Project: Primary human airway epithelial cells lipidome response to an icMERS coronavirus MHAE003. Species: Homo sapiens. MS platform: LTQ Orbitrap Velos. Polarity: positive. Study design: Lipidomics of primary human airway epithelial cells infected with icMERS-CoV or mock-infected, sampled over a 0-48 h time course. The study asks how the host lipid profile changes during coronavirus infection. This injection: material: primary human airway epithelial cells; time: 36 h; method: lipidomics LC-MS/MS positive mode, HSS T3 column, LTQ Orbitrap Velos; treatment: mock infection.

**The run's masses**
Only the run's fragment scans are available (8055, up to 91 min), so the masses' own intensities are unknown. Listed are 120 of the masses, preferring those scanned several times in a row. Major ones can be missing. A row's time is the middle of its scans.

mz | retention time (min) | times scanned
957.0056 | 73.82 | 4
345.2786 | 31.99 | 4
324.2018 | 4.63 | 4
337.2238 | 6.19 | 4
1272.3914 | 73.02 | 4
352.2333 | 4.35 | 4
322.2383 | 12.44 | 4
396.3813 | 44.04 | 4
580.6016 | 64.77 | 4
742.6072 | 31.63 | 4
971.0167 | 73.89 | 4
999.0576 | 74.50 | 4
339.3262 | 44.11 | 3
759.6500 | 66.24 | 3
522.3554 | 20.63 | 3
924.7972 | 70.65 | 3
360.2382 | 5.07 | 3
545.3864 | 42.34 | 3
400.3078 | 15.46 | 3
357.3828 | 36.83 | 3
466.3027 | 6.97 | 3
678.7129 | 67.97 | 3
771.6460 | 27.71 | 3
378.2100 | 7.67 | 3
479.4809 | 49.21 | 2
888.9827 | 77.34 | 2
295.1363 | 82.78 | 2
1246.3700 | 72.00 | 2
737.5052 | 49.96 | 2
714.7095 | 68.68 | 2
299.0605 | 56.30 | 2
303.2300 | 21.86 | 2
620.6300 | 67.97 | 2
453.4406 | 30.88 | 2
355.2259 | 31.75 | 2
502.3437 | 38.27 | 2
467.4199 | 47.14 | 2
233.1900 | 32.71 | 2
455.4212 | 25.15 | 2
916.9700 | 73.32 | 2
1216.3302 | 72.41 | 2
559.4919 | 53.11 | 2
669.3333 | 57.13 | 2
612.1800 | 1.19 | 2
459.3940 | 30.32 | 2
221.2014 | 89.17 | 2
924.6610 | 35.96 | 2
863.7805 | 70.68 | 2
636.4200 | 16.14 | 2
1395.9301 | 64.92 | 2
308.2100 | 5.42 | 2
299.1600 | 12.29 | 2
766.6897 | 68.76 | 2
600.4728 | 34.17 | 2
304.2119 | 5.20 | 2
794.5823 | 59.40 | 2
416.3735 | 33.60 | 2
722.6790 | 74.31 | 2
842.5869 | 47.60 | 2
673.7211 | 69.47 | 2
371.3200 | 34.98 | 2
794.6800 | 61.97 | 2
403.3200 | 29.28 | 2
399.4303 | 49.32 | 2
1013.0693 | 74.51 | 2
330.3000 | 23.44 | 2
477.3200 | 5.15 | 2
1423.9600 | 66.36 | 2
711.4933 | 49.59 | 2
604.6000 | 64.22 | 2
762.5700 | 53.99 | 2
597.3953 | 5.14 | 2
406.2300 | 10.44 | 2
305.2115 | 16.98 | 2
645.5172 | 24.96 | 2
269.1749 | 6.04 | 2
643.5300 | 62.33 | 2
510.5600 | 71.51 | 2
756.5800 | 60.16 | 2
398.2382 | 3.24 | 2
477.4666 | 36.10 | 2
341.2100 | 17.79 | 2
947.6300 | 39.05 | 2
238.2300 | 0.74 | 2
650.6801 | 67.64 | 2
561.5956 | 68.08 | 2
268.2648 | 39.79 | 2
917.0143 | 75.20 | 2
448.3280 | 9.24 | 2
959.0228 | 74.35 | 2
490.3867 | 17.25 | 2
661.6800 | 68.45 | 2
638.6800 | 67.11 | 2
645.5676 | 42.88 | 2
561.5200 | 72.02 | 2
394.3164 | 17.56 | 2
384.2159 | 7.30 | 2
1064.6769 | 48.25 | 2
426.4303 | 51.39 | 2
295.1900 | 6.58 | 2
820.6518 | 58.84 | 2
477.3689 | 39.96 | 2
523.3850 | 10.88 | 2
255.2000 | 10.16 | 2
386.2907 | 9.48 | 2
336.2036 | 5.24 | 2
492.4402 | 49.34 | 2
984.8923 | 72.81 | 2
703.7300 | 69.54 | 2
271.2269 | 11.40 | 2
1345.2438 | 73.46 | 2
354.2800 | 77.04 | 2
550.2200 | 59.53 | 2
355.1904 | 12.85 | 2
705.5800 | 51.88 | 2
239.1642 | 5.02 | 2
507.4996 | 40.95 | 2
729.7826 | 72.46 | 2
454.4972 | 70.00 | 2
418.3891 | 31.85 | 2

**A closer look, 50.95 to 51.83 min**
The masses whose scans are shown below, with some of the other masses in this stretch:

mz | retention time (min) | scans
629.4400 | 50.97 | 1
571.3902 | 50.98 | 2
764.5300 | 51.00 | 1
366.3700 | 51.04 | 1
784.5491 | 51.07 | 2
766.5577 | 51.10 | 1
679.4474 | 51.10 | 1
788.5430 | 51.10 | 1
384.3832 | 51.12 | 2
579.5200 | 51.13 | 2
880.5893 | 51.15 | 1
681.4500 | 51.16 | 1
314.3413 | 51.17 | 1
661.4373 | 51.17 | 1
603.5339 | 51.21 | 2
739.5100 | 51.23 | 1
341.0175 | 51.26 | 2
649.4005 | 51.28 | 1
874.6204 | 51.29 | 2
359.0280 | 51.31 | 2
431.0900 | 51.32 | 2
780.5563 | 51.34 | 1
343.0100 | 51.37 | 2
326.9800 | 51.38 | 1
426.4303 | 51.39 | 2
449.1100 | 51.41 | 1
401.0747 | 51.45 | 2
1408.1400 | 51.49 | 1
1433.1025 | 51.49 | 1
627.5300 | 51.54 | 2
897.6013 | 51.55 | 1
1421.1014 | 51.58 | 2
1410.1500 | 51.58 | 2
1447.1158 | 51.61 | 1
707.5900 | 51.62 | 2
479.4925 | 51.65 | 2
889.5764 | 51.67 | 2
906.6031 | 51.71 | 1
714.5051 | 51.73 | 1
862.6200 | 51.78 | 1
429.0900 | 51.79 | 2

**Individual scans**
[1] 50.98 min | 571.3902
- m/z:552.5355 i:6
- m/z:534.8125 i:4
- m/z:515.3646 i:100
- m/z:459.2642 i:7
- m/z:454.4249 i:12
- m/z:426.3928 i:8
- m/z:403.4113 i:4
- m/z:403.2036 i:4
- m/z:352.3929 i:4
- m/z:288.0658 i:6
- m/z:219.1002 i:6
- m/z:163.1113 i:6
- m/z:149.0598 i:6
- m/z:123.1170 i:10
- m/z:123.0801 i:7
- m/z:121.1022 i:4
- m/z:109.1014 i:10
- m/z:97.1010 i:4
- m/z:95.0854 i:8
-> Low-mass fragments fit 123.1170 C9H15+, 109.1014 C8H13+, 95.0854 C7H11+. Ranked ion formulas (unconfirmed): C34H55N2O3S+, score 0.09.

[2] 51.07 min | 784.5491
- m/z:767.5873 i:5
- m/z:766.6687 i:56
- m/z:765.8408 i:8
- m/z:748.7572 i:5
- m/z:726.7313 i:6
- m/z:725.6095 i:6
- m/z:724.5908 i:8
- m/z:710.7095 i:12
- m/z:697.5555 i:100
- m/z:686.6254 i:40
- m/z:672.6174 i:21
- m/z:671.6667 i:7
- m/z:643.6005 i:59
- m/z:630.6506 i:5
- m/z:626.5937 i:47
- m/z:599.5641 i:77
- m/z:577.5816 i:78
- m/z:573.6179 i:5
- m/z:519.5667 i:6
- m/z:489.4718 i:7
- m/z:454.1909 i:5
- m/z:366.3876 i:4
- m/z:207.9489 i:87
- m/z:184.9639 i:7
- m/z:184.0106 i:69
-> The ion is C43H79NO9P+. A better scan would help confirm this.

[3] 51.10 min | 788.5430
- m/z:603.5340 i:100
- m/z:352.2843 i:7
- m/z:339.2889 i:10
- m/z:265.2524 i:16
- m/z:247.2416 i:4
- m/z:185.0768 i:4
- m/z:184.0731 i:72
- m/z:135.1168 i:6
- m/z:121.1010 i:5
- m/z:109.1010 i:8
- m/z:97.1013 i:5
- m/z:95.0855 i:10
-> Lipid: PS 36:2 (C42H78NO10P, [M+H]+).
Fragment ions: 603.5340 C39H71O4+; 352.2843 C21H38NO3+; 339.2889 C21H39O3+; 265.2524 C18H33O+; 247.2416 C18H31+; 135.1168 C10H15+; 121.1010 C9H13+; 109.1010 C8H13+; 97.1013 C7H13+; 95.0855 C7H11+

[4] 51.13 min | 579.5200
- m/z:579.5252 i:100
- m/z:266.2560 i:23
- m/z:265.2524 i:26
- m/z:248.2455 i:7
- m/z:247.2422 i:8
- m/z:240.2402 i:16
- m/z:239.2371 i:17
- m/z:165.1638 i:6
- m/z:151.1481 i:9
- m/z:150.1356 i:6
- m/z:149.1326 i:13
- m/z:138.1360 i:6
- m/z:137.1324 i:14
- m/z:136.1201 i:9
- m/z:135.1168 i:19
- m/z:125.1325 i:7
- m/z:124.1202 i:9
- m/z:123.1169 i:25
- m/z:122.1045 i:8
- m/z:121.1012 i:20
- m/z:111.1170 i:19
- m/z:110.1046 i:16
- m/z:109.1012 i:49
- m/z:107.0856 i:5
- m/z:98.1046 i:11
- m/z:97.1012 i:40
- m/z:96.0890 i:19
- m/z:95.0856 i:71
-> Low-mass fragments fit 165.1638 C12H21+, 151.1481 C11H19+, 149.1326 C11H17+, 137.1324 C10H17+, 135.1168 C10H15+, 125.1325 C9H17+, 123.1169 C9H15+, 121.1012 C9H13+, 111.1170 C8H15+, 109.1012 C8H13+, 107.0856 C8H11+, 97.1012 C7H13+, 95.0856 C7H11+.

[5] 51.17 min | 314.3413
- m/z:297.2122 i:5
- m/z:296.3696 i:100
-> Tentative composition C20H44NO+. Some main peaks are unassigned, so the spectrum may be mixed.

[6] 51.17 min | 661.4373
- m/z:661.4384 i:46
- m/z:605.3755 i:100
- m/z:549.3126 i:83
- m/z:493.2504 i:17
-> Neutral losses: C4H8 to 605.3755. Ranked ion formulas (unconfirmed): C42H62O4P+, score 0.32.

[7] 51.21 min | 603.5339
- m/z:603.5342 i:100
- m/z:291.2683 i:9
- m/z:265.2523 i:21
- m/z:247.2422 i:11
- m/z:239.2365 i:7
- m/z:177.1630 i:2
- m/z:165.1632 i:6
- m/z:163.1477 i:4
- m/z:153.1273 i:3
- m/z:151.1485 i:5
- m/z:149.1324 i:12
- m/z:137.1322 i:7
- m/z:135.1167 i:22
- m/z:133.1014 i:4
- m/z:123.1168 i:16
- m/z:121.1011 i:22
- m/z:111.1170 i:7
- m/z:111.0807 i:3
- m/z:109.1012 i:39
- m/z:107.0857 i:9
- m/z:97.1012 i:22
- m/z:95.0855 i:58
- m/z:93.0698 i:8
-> Ion C39H71O4+, likely [M+H-H2O]+ of C39H72O5; structure open. Class: Glycerolipids.
Fragment ions: 603.5342 precursor; 291.2683 C20H35O+; 265.2523 C18H33O+; 247.2422 C18H31+; 239.2365 C16H31O+; 177.1630 C13H21+; 165.1632 C12H21+; 163.1477 C12H19+; 153.1273 C10H17O+; 151.1485 C11H19+; 149.1324 C11H17+; 137.1322 C10H17+; 135.1167 C10H15+; 133.1014 C10H13+; 123.1168 C9H15+; 121.1011 C9H13+; 111.1170 C8H15+; 111.0807 C7H11O+; 109.1012 C8H13+; 107.0857 C8H11+; 97.1012 C7H13+; 95.0855 C7H11+; 93.0698 C7H9+

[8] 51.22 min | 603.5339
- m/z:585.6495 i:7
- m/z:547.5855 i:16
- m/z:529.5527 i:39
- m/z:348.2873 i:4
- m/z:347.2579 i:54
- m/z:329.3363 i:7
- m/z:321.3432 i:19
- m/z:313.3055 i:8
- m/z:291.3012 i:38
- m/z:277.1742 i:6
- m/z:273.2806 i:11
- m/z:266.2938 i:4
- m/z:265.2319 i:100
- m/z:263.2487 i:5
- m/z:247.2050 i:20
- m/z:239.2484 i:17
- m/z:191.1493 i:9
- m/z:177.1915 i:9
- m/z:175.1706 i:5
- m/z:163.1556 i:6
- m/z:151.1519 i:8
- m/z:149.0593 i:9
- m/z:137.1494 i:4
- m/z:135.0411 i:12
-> Tentative composition C39H71O4+. Some main peaks are unassigned, so the spectrum may be mixed.

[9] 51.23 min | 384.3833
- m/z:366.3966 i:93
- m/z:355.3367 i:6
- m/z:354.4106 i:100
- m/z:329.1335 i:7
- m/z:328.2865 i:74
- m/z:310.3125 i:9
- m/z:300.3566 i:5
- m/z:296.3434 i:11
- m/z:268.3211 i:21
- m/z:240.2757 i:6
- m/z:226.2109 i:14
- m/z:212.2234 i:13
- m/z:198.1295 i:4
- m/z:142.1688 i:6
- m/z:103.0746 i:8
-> Tentative composition C24H50NO2+.

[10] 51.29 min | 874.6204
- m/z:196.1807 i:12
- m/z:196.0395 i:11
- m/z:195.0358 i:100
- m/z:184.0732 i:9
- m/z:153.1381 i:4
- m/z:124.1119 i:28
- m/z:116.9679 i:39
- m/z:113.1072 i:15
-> Low-mass fragments fit 124.1119 C8H14N+, 113.1072 C6H13N2+.

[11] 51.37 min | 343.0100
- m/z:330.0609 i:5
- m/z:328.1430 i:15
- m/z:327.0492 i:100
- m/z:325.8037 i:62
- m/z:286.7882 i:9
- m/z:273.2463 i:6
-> Reads as inorganic or metal-containing ion. A better scan would help confirm this.

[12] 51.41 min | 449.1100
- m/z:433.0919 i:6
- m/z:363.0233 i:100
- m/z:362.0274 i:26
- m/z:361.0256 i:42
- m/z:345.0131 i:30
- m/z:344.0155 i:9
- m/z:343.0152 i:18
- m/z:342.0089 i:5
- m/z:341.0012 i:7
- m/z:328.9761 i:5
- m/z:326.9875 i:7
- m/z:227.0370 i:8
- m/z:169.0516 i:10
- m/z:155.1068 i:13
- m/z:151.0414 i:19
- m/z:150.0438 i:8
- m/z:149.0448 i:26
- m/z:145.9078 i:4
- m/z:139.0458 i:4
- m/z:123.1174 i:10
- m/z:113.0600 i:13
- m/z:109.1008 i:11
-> Low-mass fragments fit 123.1174 C9H15+, 109.1008 C8H13+.

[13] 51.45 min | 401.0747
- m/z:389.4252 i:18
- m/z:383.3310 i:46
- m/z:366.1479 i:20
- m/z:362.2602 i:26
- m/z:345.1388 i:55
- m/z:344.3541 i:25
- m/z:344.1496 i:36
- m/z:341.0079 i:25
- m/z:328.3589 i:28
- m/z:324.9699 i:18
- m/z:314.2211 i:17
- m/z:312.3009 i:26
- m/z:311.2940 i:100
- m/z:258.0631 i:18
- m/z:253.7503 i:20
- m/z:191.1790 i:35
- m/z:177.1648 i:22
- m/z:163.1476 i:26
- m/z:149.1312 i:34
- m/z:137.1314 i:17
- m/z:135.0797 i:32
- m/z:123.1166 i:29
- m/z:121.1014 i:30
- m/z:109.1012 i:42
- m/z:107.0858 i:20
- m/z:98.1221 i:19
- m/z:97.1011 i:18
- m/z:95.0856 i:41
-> Low-mass fragments fit 163.1476 C12H19+, 123.1166 C9H15+, 121.1014 C9H13+, 109.1012 C8H13+, 107.0858 C8H11+, 97.1011 C7H13+, 95.0856 C7H11+.

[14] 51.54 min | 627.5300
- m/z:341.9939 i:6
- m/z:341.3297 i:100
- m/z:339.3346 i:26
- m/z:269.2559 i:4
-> Tentative composition C41H71O4+. A better scan would help confirm this. Some main peaks are unassigned, so the spectrum may be mixed.

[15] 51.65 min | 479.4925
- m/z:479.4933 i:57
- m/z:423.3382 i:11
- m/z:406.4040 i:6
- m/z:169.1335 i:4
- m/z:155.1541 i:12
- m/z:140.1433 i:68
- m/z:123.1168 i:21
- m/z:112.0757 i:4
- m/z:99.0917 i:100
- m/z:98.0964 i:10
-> Ion C31H63N2O+, likely [M+H]+ of C31H62N2O; structure open.
Fragment ions: 479.4933 precursor; 406.4040 C27H52NO+ (C4H11N lost); 169.1335 C9H17N2O+; 155.1541 C9H19N2+; 140.1433 C9H18N+; 123.1168 C9H15+; 112.0757 C6H10NO+; 99.0917 C5H11N2+; 98.0964 C6H12N+
Candidates for C31H62N2O [M+H]+, with the chance of each: CCCCCCCCCCCCCCCCCCCCCC(=O)NC1CC(C)(C)NC(C)(C)C1 (in silico) (0.18); not listed (0.82)

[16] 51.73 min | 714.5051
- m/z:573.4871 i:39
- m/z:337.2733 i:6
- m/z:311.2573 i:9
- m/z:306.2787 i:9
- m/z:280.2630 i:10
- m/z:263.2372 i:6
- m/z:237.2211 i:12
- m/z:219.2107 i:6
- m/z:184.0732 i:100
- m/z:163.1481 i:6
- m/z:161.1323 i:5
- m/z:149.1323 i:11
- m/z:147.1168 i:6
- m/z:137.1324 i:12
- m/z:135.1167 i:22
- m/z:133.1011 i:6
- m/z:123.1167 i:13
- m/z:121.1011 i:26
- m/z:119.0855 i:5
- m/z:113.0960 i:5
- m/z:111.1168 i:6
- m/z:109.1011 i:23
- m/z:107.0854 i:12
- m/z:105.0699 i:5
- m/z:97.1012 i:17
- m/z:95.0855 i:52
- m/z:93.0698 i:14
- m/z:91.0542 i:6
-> The ion is C39H73NO8P+. Class: Glycerophospholipids.
Fragment ions: 573.4871 C37H65O4+; 337.2733 C21H37O3+; 311.2573 C19H35O3+; 306.2787 C20H36NO+; 280.2630 C18H34NO+; 263.2372 C18H31O+; 237.2211 C16H29O+; 219.2107 C16H27+; 184.0732 C5H15NO4P+; 163.1481 C12H19+; 161.1323 C12H17+; 149.1323 C11H17+; 147.1168 C11H15+; 137.1324 C10H17+; 135.1167 C10H15+; 133.1011 C10H13+; 123.1167 C9H15+; 121.1011 C9H13+; 119.0855 C9H11+; 113.0960 C7H13O+; 111.1168 C8H15+; 109.1011 C8H13+; 107.0854 C8H11+; 105.0699 C8H9+; 97.1012 C7H13+; 95.0855 C7H11+; 93.0698 C7H9+; 91.0542 C7H7+

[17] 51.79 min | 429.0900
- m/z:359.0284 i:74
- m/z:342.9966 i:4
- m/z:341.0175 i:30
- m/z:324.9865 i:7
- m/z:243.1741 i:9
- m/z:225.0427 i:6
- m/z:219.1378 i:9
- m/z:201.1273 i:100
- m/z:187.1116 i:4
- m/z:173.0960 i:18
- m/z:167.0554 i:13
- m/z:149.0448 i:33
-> Reads as siloxane background ion.

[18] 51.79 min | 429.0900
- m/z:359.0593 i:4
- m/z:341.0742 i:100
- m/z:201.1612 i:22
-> Reads as siloxane background ion. A better scan would help confirm this.

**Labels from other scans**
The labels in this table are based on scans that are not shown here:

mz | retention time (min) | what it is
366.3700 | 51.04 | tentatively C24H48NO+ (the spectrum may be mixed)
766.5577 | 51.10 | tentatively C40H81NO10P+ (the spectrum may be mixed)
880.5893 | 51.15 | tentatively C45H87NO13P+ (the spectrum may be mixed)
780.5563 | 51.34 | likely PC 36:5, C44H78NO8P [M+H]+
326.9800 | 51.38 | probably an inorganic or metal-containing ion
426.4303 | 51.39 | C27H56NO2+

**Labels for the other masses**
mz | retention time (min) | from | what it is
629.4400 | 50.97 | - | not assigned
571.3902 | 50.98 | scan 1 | not assigned
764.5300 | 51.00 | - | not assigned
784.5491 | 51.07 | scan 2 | probably C43H79NO9P+
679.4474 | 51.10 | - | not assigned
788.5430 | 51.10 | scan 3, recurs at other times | PS 36:2, C42H78NO10P [M+H]+ (perhaps background, or a peak's tail)
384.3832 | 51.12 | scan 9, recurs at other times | tentatively C24H50NO2+ (perhaps background, or a peak's tail)
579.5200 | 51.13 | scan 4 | not assigned
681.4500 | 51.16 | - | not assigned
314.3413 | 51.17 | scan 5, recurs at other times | tentatively C20H44NO+ (the spectrum may be mixed) (perhaps background, or a peak's tail)
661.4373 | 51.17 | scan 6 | not assigned
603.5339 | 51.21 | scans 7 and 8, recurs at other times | probably C39H72O5 [M+H-H2O]+ (perhaps background, or a peak's tail)
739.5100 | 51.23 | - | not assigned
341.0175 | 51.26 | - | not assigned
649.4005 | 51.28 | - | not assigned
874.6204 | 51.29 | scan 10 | not assigned
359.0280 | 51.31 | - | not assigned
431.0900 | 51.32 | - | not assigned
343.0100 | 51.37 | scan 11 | probably an inorganic or metal-containing ion
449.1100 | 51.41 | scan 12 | not assigned
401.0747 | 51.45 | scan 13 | not assigned
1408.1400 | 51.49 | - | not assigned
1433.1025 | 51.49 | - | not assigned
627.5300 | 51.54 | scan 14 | tentatively C41H71O4+ (the spectrum may be mixed)
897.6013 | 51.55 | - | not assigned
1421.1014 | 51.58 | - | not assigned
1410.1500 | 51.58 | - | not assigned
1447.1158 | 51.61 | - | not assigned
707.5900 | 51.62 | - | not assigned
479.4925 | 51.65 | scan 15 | probably C31H62N2O [M+H]+
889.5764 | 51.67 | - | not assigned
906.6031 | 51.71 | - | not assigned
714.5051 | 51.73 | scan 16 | C39H73NO8P+
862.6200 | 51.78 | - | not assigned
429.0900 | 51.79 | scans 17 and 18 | probably a siloxane background ion